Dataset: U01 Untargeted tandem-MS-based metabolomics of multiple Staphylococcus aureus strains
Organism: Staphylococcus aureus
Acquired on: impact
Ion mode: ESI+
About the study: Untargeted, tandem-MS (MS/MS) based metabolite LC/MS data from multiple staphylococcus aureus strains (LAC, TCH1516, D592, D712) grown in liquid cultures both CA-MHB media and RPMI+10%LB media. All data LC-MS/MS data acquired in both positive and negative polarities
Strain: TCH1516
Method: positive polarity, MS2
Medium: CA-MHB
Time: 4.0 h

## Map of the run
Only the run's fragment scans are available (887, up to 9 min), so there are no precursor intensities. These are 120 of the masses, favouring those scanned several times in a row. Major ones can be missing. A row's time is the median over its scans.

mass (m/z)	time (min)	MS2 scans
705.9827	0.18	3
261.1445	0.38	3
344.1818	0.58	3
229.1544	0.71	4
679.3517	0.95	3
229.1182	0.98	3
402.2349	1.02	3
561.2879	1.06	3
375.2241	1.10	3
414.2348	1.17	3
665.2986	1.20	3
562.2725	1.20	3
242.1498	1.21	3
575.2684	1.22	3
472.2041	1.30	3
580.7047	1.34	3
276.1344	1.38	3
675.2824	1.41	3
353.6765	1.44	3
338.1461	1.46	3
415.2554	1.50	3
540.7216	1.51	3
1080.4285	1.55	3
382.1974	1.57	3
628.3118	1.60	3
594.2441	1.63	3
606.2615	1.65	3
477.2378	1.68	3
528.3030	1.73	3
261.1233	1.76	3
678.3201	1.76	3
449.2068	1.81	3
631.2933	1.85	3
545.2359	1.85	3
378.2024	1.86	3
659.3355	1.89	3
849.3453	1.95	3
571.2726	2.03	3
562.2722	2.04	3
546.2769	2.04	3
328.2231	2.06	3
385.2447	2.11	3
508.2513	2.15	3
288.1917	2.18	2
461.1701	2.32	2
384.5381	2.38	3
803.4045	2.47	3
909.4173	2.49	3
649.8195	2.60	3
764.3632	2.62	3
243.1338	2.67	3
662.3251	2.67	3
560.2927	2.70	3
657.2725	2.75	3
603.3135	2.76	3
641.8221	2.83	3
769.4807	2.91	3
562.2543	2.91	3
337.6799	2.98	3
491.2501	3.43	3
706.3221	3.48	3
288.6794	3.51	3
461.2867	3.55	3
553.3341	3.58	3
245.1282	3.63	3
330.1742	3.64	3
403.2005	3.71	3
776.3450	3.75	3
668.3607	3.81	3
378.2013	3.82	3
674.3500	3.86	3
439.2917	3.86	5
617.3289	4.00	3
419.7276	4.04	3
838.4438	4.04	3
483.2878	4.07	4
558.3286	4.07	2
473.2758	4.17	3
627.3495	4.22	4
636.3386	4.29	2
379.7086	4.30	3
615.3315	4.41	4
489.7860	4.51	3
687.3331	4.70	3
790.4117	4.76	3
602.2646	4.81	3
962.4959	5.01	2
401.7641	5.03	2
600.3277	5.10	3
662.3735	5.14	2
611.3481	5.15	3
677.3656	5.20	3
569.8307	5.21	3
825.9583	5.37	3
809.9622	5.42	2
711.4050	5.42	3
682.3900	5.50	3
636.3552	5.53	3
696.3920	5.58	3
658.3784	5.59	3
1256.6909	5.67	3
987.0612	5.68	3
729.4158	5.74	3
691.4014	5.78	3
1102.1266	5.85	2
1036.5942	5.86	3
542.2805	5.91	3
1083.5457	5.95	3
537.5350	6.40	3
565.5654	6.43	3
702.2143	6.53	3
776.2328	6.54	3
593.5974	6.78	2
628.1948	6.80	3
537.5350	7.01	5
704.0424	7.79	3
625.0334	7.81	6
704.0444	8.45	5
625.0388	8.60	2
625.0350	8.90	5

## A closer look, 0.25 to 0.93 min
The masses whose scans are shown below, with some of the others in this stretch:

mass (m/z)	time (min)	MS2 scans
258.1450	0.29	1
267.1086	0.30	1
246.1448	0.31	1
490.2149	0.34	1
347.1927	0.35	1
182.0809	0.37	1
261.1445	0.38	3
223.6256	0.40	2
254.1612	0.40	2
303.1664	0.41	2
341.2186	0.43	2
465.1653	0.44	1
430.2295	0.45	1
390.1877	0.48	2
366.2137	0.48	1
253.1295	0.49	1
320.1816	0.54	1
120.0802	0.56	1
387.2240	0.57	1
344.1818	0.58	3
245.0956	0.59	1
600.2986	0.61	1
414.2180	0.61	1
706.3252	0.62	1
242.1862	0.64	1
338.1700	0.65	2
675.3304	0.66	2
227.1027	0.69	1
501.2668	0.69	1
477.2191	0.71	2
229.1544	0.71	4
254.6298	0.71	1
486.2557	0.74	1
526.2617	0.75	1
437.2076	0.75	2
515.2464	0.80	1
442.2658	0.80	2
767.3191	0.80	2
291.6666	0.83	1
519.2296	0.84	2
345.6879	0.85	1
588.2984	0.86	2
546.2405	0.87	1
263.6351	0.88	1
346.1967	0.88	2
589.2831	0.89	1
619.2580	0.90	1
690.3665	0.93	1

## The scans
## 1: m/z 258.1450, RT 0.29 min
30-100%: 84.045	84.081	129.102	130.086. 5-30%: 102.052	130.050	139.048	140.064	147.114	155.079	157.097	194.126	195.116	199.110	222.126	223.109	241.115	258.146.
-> Ion formula C11H20N3O4+; adduct and structure open. Confidence 0.99. Class: Carboxylic acids and derivatives.
Annotated peaks: 84.045 C4H6NO+ | 84.081 C5H10N+ | 129.102 C6H13N2O+ | 130.050 C5H8NO3+ | 130.086 C6H12NO2+ | 157.097 C7H13N2O2+ | 258.146 C11H20N3O4+ (precursor)
Structure candidates for C11H19N3O4 [M+H]+, most likely first: PyroGlu-Lys, NCCCCC(NC(=O)C1CCC(=O)N1)C(=O)O: 22% | other: 78%

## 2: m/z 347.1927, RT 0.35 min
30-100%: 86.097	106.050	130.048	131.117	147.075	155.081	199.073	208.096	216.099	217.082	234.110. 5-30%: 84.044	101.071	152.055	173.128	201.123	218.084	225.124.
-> Likely formula C14H26N4O6 ([M+H]+, ion C14H27N4O6+). Confidence 0.96. Class: Polypeptides.
Annotated peaks: 84.044 C4H6NO+ | 86.097 C5H12N+ | 101.071 C4H9N2O+ | 106.050 C3H8NO3+ | 130.048 C5H8NO3+ | 131.117 C6H15N2O+ | 147.075 C5H11N2O3+ | 152.055 C4H10NO5+ | 155.081 C7H11N2O2+ | 173.128 C8H17N2O2+ | 201.123 C9H17N2O3+ | 208.096 C11H14NO3+ | 217.082 C8H13N2O5+ | 225.124 C11H17N2O3+
Structure candidates for C14H26N4O6 [M+H]+, most likely first: Ile-Gln-Ser, CCC(C)C(N)C(=O)NC(CCC(N)=O)C(=O)NC(CO)C(=O)O: 9% | Leu-Gln-Ser, CC(C)CC(N)C(=O)NC(CCC(N)=O)C(=O)NC(CO)C(=O)O: 6% | other: 85%

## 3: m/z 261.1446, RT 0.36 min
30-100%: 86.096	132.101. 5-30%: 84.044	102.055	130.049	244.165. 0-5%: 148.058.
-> Likely formula C11H20N2O5 ([M+H]+, ion C11H21N2O5+). Confidence 0.98. Class: Carboxylic acids and derivatives.
Annotated peaks: 84.044 C4H6NO+ | 86.096 C5H12N+ | 102.055 C4H8NO2+ | 130.049 C5H8NO3+ | 132.101 C6H14NO2+
Structure candidates for C11H20N2O5 [M+H]+, most likely first: gamma-Glutamylleucine, CC(C)CC(NC(=O)CCC(N)C(=O)O)C(=O)O: 22% | gamma-Glu-Ile, CCC(C)C(NC(=O)CCC(N)C(=O)O)C(=O)O: 9% | 2-[[(4S)-4-amino-4-carboxybutanoyl]amino]hexanoic acid, CCCCC(NC(=O)CCC(N)C(=O)O)C(=O)O: 5% | Glu-Leu, CC(C)CC(NC(=O)C(N)CCC(=O)O)C(=O)O: 4% | other: 60%

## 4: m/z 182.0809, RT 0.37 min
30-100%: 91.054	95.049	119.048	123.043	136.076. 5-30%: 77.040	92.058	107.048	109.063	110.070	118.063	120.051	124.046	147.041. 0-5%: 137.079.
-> Neutral formula C9H11NO3 ([M+H]+); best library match Tyrosine, SMILES NC(Cc1ccc(O)cc1)C(=O)O. Compound class: Carboxylic acids and derivatives.
Annotated peaks: 91.054 C7H7+ benzyl/tropylium | 95.049 C6H7O+ (*c1ccc(O)cc1) | 107.048 C7H7O+ hydroxybenzyl | 119.048 C8H7O+ | 123.043 C7H7O2+ | 136.076 C8H10NO+ tyrosine immonium

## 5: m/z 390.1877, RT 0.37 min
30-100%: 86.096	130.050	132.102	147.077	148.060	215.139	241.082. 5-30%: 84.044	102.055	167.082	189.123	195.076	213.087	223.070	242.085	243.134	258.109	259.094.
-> Likely formula C16H27N3O8 ([M+H]+, ion C16H28N3O8+). Confidence 0.95. Class: Polypeptides.
Annotated peaks: 84.044 C4H6NO+ | 86.096 C5H12N+ | 102.055 C4H8NO2+ | 130.050 C5H8NO3+ | 132.102 C6H14NO2+ | 147.077 C5H11N2O3+ | 148.060 C5H10NO4+ | 189.123 C8H17N2O3+ | 195.076 C9H11N2O3+ | 213.087 C9H13N2O4+ | 215.139 C10H19N2O3+ | 241.082 C10H13N2O5+ | 243.134 C11H19N2O4+ | 259.094 C15H15O4+
Structure candidates for C16H27N3O8 [M+H]+, most likely first: Glu-Glu-Ile, CCC(C)C(NC(=O)C(CCC(=O)O)NC(=O)C(N)CCC(=O)O)C(=O)O: 13% | Glu-Glu-Leu, CC(C)CC(NC(=O)C(CCC(=O)O)NC(=O)C(N)CCC(=O)O)C(=O)O: 9% | other: 78%

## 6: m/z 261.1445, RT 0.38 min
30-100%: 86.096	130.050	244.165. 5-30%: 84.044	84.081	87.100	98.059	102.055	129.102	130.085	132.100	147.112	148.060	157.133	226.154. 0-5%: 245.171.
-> Likely formula C11H20N2O5 ([M+H]+, ion C11H21N2O5+). Confidence 0.99. Class: Carboxylic acids and derivatives.
Annotated peaks: 84.044 C4H6NO+ | 84.081 C5H10N+ | 86.096 C5H12N+ | 98.059 C5H8NO+ | 102.055 C4H8NO2+ | 129.102 C6H13N2O+ | 130.050 C5H8NO3+ | 130.085 C6H12NO2+ | 132.100 C6H14NO2+ | 147.112 C6H15N2O2+ | 148.060 C5H10NO4+ | 157.133 C8H17N2O+

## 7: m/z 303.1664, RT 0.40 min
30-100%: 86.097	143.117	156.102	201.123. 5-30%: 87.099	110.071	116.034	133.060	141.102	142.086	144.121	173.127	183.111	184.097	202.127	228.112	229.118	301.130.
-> Likely formula C12H22N4O5 ([M+H]+, ion C12H23N4O5+). Confidence 0.97. Class: Polypeptides.
Annotated peaks: 86.097 C5H12N+ | 110.071 C5H8N3+ | 116.034 C4H6NO3+ | 133.060 C4H9N2O3+ | 141.102 C7H13N2O+ | 142.086 C7H12NO2+ | 143.117 C7H15N2O+ | 156.102 C8H14NO2+ | 173.127 C8H17N2O2+ | 183.111 C9H15N2O2+ | 184.097 C9H14NO3+ | 201.123 C9H17N2O3+ | 229.118 C10H17N2O4+

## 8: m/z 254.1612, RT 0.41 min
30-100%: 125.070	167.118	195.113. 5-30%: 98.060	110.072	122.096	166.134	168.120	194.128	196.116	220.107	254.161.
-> Ion formula C11H20N5O2+; adduct and structure open. Confidence 1.00. Class: Carboxylic acids and derivatives.
Annotated peaks: 98.060 C5H8NO+ | 110.072 C5H8N3+ | 122.096 C8H12N+ | 125.070 C6H9N2O+ | 166.134 C9H16N3+ | 167.118 C9H15N2O+ | 194.128 C10H16N3O+ | 195.113 C10H15N2O2+ | 254.161 C11H20N5O2+ (precursor)

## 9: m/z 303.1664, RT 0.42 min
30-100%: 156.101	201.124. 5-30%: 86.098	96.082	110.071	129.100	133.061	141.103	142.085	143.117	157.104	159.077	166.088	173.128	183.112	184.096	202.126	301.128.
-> Likely formula C12H22N4O5 ([M+H]+, ion C12H23N4O5+). Confidence 0.95. Class: Polypeptides.
Annotated peaks: 110.071 C5H8N3+ | 133.061 C4H9N2O3+ | 142.085 C7H12NO2+ | 143.117 C7H15N2O+ | 156.101 C8H14NO2+ | 173.128 C8H17N2O2+ | 183.112 C9H15N2O2+ | 184.096 C9H14NO3+ | 201.124 C9H17N2O3+

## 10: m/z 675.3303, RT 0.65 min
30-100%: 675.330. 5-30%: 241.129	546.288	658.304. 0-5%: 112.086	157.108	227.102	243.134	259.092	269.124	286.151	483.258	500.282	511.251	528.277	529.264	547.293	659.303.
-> Likely formula C27H46N8O12 ([M+H]+, ion C27H47N8O12+). Confidence 0.88. Class: Polypeptides.
Annotated peaks: 112.086 C5H10N3+ | 157.108 C6H13N4O+ | 241.129 C10H17N4O3+ | 658.304 C27H44N7O12+ | 675.330 C27H47N8O12+ (precursor)
Structure candidates for C27H46N8O12 [M+H]+, most likely first: CC(C)CC(NC(=O)C(CCC(=O)O)NC(=O)C(N)CCCN=C(N)N)C(=O)NC(CCC(=O)O)C(=O)NC(CCC(=O)O)C(=O)O: 16% | CCC(C)C(NC(=O)C(CCC(=O)O)NC(=O)C(N)CCCNC(=N)N)C(=O)NC(CCC(=O)O)C(=O)NC(CCC(=O)O)C(=O)O (in silico): 5% | other: 79%

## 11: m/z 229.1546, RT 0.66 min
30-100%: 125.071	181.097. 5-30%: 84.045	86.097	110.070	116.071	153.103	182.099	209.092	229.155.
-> Ion formula C11H21N2O3+; adduct and structure open. Confidence 0.95. Class: Carboxylic acids and derivatives. May be an in-source fragment.
Annotated peaks: 84.045 C4H6NO+ | 86.097 C5H12N+ | 116.071 C5H10NO2+ | 125.071 C6H9N2O+ | 181.097 C9H13N2O2+ | 229.155 C11H21N2O3+ (precursor)

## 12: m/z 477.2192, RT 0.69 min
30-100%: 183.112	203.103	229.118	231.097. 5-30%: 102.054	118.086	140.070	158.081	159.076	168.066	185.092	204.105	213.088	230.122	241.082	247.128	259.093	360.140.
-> Likely formula C19H32N4O10 ([M+H]+, ion C19H33N4O10+). Confidence 0.99. Class: Polypeptides.
Annotated peaks: 102.054 C4H8NO2+ | 118.086 C5H12NO2+ | 140.070 C7H10NO2+ | 158.081 C7H12NO3+ | 159.076 C6H11N2O3+ | 168.066 C8H10NO3+ | 183.112 C9H15N2O2+ | 185.092 C8H13N2O3+ | 203.103 C8H15N2O4+ | 229.118 C10H17N2O4+ | 231.097 C9H15N2O5+ | 241.082 C10H13N2O5+ | 247.128 C10H19N2O5+ | 259.093 C10H15N2O6+ | 360.140 C14H22N3O8+
Structure candidates for C19H32N4O10 [M+H]+, most likely first: CC(C)C(NC(=O)C(CCC(=O)O)NC(=O)C(CCC(=O)O)NC(=O)C(N)C(C)O)C(=O)O (in silico): 14% | other: 86%

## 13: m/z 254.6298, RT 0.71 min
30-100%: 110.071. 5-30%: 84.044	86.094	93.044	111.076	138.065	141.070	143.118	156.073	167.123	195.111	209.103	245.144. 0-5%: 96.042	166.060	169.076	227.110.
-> No confident formula. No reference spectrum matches.

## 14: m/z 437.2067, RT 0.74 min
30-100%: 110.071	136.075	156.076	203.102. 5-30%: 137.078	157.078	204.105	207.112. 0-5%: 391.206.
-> Ion formula probably C20H29N4O7+. A better scan would help confirm this. Confidence 0.73.
Annotated peaks: 110.071 C5H8N3+ | 136.075 C8H10NO+ | 156.076 C6H10N3O2+ | 203.102 C8H15N2O4+ | 207.112 C11H15N2O2+
Structure candidates for C20H28N4O7 [M+H]+, most likely first: CC(N)C(=O)NC(Cc1ccc(O)cc1)C(=O)N1CCCC1C(=O)NC(CO)C(=O)O (in silico): 13% | other: 87%

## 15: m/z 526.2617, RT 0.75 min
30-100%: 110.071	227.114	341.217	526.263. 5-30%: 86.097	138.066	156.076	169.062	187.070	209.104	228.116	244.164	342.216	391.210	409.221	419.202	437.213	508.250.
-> [M+H]+ of C22H35N7O8; a weak lead is CC(C)CC(NC(=O)CNC(=O)C(N)CCC(=O)O)C(=O)NC(Cc1cnc[nH]1)C(=O)NC(C)C(=O)O or something close to it. Confidence 0.52. Class: Polypeptides.
Annotated peaks: 86.097 C5H12N+ | 110.071 C5H8N3+ | 138.066 C6H8N3O+ | 156.076 C6H10N3O2+ | 227.114 C9H15N4O3+ | 244.164 C11H22N3O3+ | 342.216 C20H28N3O2+ | 419.202 C19H27N6O5+ | 437.213 C19H29N6O6+ | 508.250 C22H34N7O7+ | 526.263 C22H36N7O8+ (precursor)
Structure candidates for C22H35N7O8 [M+H]+, most likely first: CC(C)CC(NC(=O)CNC(=O)C(N)CCC(=O)O)C(=O)NC(Cc1cnc[nH]1)C(=O)NC(C)C(=O)O: 24% | CCC(C)C(NC(=O)CNC(=O)C(N)CCC(=O)O)C(=O)NC(Cc1cnc[nH]1)C(=O)NC(C)C(=O)O (in silico): 3% | other: 73%

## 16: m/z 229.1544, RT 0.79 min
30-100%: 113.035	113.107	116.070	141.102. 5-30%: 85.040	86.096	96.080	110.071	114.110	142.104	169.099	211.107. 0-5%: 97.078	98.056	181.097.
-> Ion formula probably C11H21N2O3+. Confidence 0.53.
Annotated peaks: 85.040 C3H5N2O+ | 86.096 C5H12N+ | 96.080 C6H10N+ | 113.035 C4H5N2O2+ | 113.107 C6H13N2+ | 116.070 C5H10NO2+ | 141.102 C7H13N2O+ | 181.097 C9H13N2O2+

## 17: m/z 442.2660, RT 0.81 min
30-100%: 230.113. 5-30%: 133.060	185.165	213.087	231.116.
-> Likely formula C20H35N5O6 ([M+H]+, ion C20H36N5O6+). Confidence 1.00.
Annotated peaks: 133.060 C4H9N2O3+ | 185.165 C10H21N2O+ | 213.087 C9H13N2O4+ | 230.113 C9H16N3O4+
Structure candidates for C20H35N5O6 [M+H]+, most likely first: CCC(C)C(N)C(=O)NC(C(=O)N1CCCC1C(=O)NC(CC(N)=O)C(=O)O)C(C)C (in silico): 10% | CC(C)CC(N)C(=O)NC(C(=O)N1CCCC1C(=O)NC(CC(N)=O)C(=O)O)C(C)C (in silico): 7% | other: 83%

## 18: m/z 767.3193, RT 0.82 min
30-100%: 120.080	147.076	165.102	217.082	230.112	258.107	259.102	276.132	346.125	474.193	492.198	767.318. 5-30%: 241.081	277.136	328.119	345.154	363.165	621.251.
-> Likely formula C32H46N8O14 ([M+H]+, ion C32H47N8O14+). Confidence 0.98. Class: Polypeptides.
Annotated peaks: 120.080 C8H10N+ | 147.076 C5H11N2O3+ | 165.102 C9H13N2O+ | 276.132 C14H18N3O3+ | 767.318 C32H47N8O14+ (precursor)
Structure candidates for C32H46N8O14 [M+H]+, most likely first: NC(=O)CCC(NC(=O)C(CCC(=O)O)NC(=O)C(CCC(=O)O)NC(=O)C(CO)NC(=O)C(CCC(N)=O)NC(=O)C(N)Cc1ccccc1)C(=O)O: 46% | other: 54%

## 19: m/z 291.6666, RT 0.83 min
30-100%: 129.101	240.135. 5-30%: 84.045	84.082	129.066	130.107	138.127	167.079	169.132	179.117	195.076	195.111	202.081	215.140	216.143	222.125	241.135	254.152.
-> Fragments with one fitting formula: 84.082 C5H10N+, 84.045 C4H6NO+. Commonly read as 84.082 (lysine or pipecolate immonium), 84.045 (glutamate or glutamine fragment), though other structures fit. No confident formula. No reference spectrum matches.

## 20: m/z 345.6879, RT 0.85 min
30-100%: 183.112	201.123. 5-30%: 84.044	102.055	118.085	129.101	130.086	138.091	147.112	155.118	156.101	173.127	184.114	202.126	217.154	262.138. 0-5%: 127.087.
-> Fragments with one fitting formula: 118.085 C5H12NO2+, 102.055 C4H8NO2+, 84.044 C4H6NO+. No confident formula. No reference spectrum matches.

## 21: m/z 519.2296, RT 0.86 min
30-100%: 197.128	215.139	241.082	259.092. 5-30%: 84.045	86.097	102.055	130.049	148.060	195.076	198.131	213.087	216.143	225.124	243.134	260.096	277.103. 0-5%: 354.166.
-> Likely formula C21H34N4O11 ([M+H]+, ion C21H35N4O11+). Confidence 0.99. Class: Polypeptides.
Annotated peaks: 84.045 C4H6NO+ | 86.097 C5H12N+ | 102.055 C4H8NO2+ | 130.049 C5H8NO3+ | 148.060 C5H10NO4+ | 195.076 C9H11N2O3+ | 197.128 C10H17N2O2+ | 213.087 C9H13N2O4+ | 215.139 C10H19N2O3+ | 225.124 C11H17N2O3+ | 241.082 C10H13N2O5+ | 243.134 C11H19N2O4+ | 259.092 C10H15N2O6+ | 277.103 C10H17N2O7+ | 354.166 C16H24N3O6+
Structure candidates for C21H34N4O11 [M+H]+, most likely first: CC(C)CC(NC(=O)C(N)CCC(=O)O)C(=O)NC(CCC(=O)O)C(=O)NC(CCC(=O)O)C(=O)O (in silico): 15% | other: 85%

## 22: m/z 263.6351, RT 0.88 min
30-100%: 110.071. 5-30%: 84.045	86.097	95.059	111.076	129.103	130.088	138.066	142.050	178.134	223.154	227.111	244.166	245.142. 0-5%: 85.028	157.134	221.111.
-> No confident formula. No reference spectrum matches.

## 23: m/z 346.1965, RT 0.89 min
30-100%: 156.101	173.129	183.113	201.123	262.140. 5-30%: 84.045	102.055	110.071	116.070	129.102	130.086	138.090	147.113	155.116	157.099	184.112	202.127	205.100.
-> Likely formula C15H27N3O6 ([M+H]+, ion C15H28N3O6+). A better scan would help confirm this. Confidence 0.79.
Annotated peaks: 84.045 C4H6NO+ | 102.055 C4H8NO2+ | 110.071 C5H8N3+ | 116.070 C5H10NO2+ | 129.102 C6H13N2O+ | 130.086 C6H12NO2+ | 138.090 C8H12NO+ | 147.113 C6H15N2O2+ | 155.116 C8H15N2O+ | 156.101 C8H14NO2+ | 173.129 C8H17N2O2+ | 183.113 C9H15N2O2+ | 184.112 C13H14N+ | 201.123 C9H17N2O3+
Structure candidates for C15H27N3O6 [M+H]+, most likely first: Glu-Val-Val, CC(C)C(NC(=O)C(NC(=O)C(N)CCC(=O)O)C(C)C)C(=O)O: 34% | other: 66%

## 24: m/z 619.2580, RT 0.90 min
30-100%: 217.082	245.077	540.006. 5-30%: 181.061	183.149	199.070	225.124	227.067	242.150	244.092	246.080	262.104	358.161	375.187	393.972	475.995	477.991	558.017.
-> Likely formula C24H38N6O13 ([M+H]+, ion C24H39N6O13+). Confidence 0.81.
Annotated peaks: 181.061 C8H9N2O3+ | 183.149 C10H19N2O+ | 244.092 C9H14N3O5+

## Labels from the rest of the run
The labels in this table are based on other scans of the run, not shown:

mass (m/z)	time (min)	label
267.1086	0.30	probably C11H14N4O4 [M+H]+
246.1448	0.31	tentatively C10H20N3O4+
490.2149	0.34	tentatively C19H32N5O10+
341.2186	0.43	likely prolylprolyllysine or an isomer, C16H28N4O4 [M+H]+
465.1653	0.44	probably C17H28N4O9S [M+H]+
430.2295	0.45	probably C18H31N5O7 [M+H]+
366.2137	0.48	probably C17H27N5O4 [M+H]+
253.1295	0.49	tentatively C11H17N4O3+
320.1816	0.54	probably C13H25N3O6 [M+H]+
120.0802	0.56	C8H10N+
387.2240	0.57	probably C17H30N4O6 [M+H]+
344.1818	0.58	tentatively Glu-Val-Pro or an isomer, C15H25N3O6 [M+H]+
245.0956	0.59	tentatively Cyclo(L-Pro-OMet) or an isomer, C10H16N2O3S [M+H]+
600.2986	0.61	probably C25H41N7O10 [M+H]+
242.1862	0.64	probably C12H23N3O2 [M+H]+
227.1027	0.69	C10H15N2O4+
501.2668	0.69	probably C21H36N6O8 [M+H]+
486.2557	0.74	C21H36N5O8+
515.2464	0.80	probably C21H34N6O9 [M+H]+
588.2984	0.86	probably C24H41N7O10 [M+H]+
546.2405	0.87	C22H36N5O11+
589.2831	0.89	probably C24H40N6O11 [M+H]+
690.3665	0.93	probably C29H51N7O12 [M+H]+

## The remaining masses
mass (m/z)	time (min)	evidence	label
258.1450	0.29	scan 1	C11H20N3O4+
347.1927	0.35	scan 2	probably C14H26N4O6 [M+H]+
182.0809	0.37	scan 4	putatively Tyrosine, C9H11NO3 [M+H]+
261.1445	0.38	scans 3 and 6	probably C11H20N2O5 [M+H]+
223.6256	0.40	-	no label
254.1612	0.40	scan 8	C11H20N5O2+
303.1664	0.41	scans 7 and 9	probably C12H22N4O5 [M+H]+
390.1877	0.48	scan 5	probably C16H27N3O8 [M+H]+
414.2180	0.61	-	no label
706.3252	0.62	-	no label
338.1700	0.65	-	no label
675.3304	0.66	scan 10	probably C27H46N8O12 [M+H]+
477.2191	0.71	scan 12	probably C19H32N4O10 [M+H]+
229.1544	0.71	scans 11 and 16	C11H21N2O3+
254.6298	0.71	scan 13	no label
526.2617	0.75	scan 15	tentatively CC(C)CC(NC(=O)CNC(=O)C(N)CCC(=O)O)C(=O)NC(Cc1cnc[nH]1)C(=O)NC(C)C(=O)O or an isomer, C22H35N7O8 [M+H]+
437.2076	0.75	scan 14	tentatively C20H29N4O7+
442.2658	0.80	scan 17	probably C20H35N5O6 [M+H]+
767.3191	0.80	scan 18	probably C32H46N8O14 [M+H]+
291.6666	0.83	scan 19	no label
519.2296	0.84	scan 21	probably C21H34N4O11 [M+H]+
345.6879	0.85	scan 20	no label
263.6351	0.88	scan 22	no label
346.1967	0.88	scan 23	probably C15H27N3O6 [M+H]+
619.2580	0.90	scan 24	probably C24H38N6O13 [M+H]+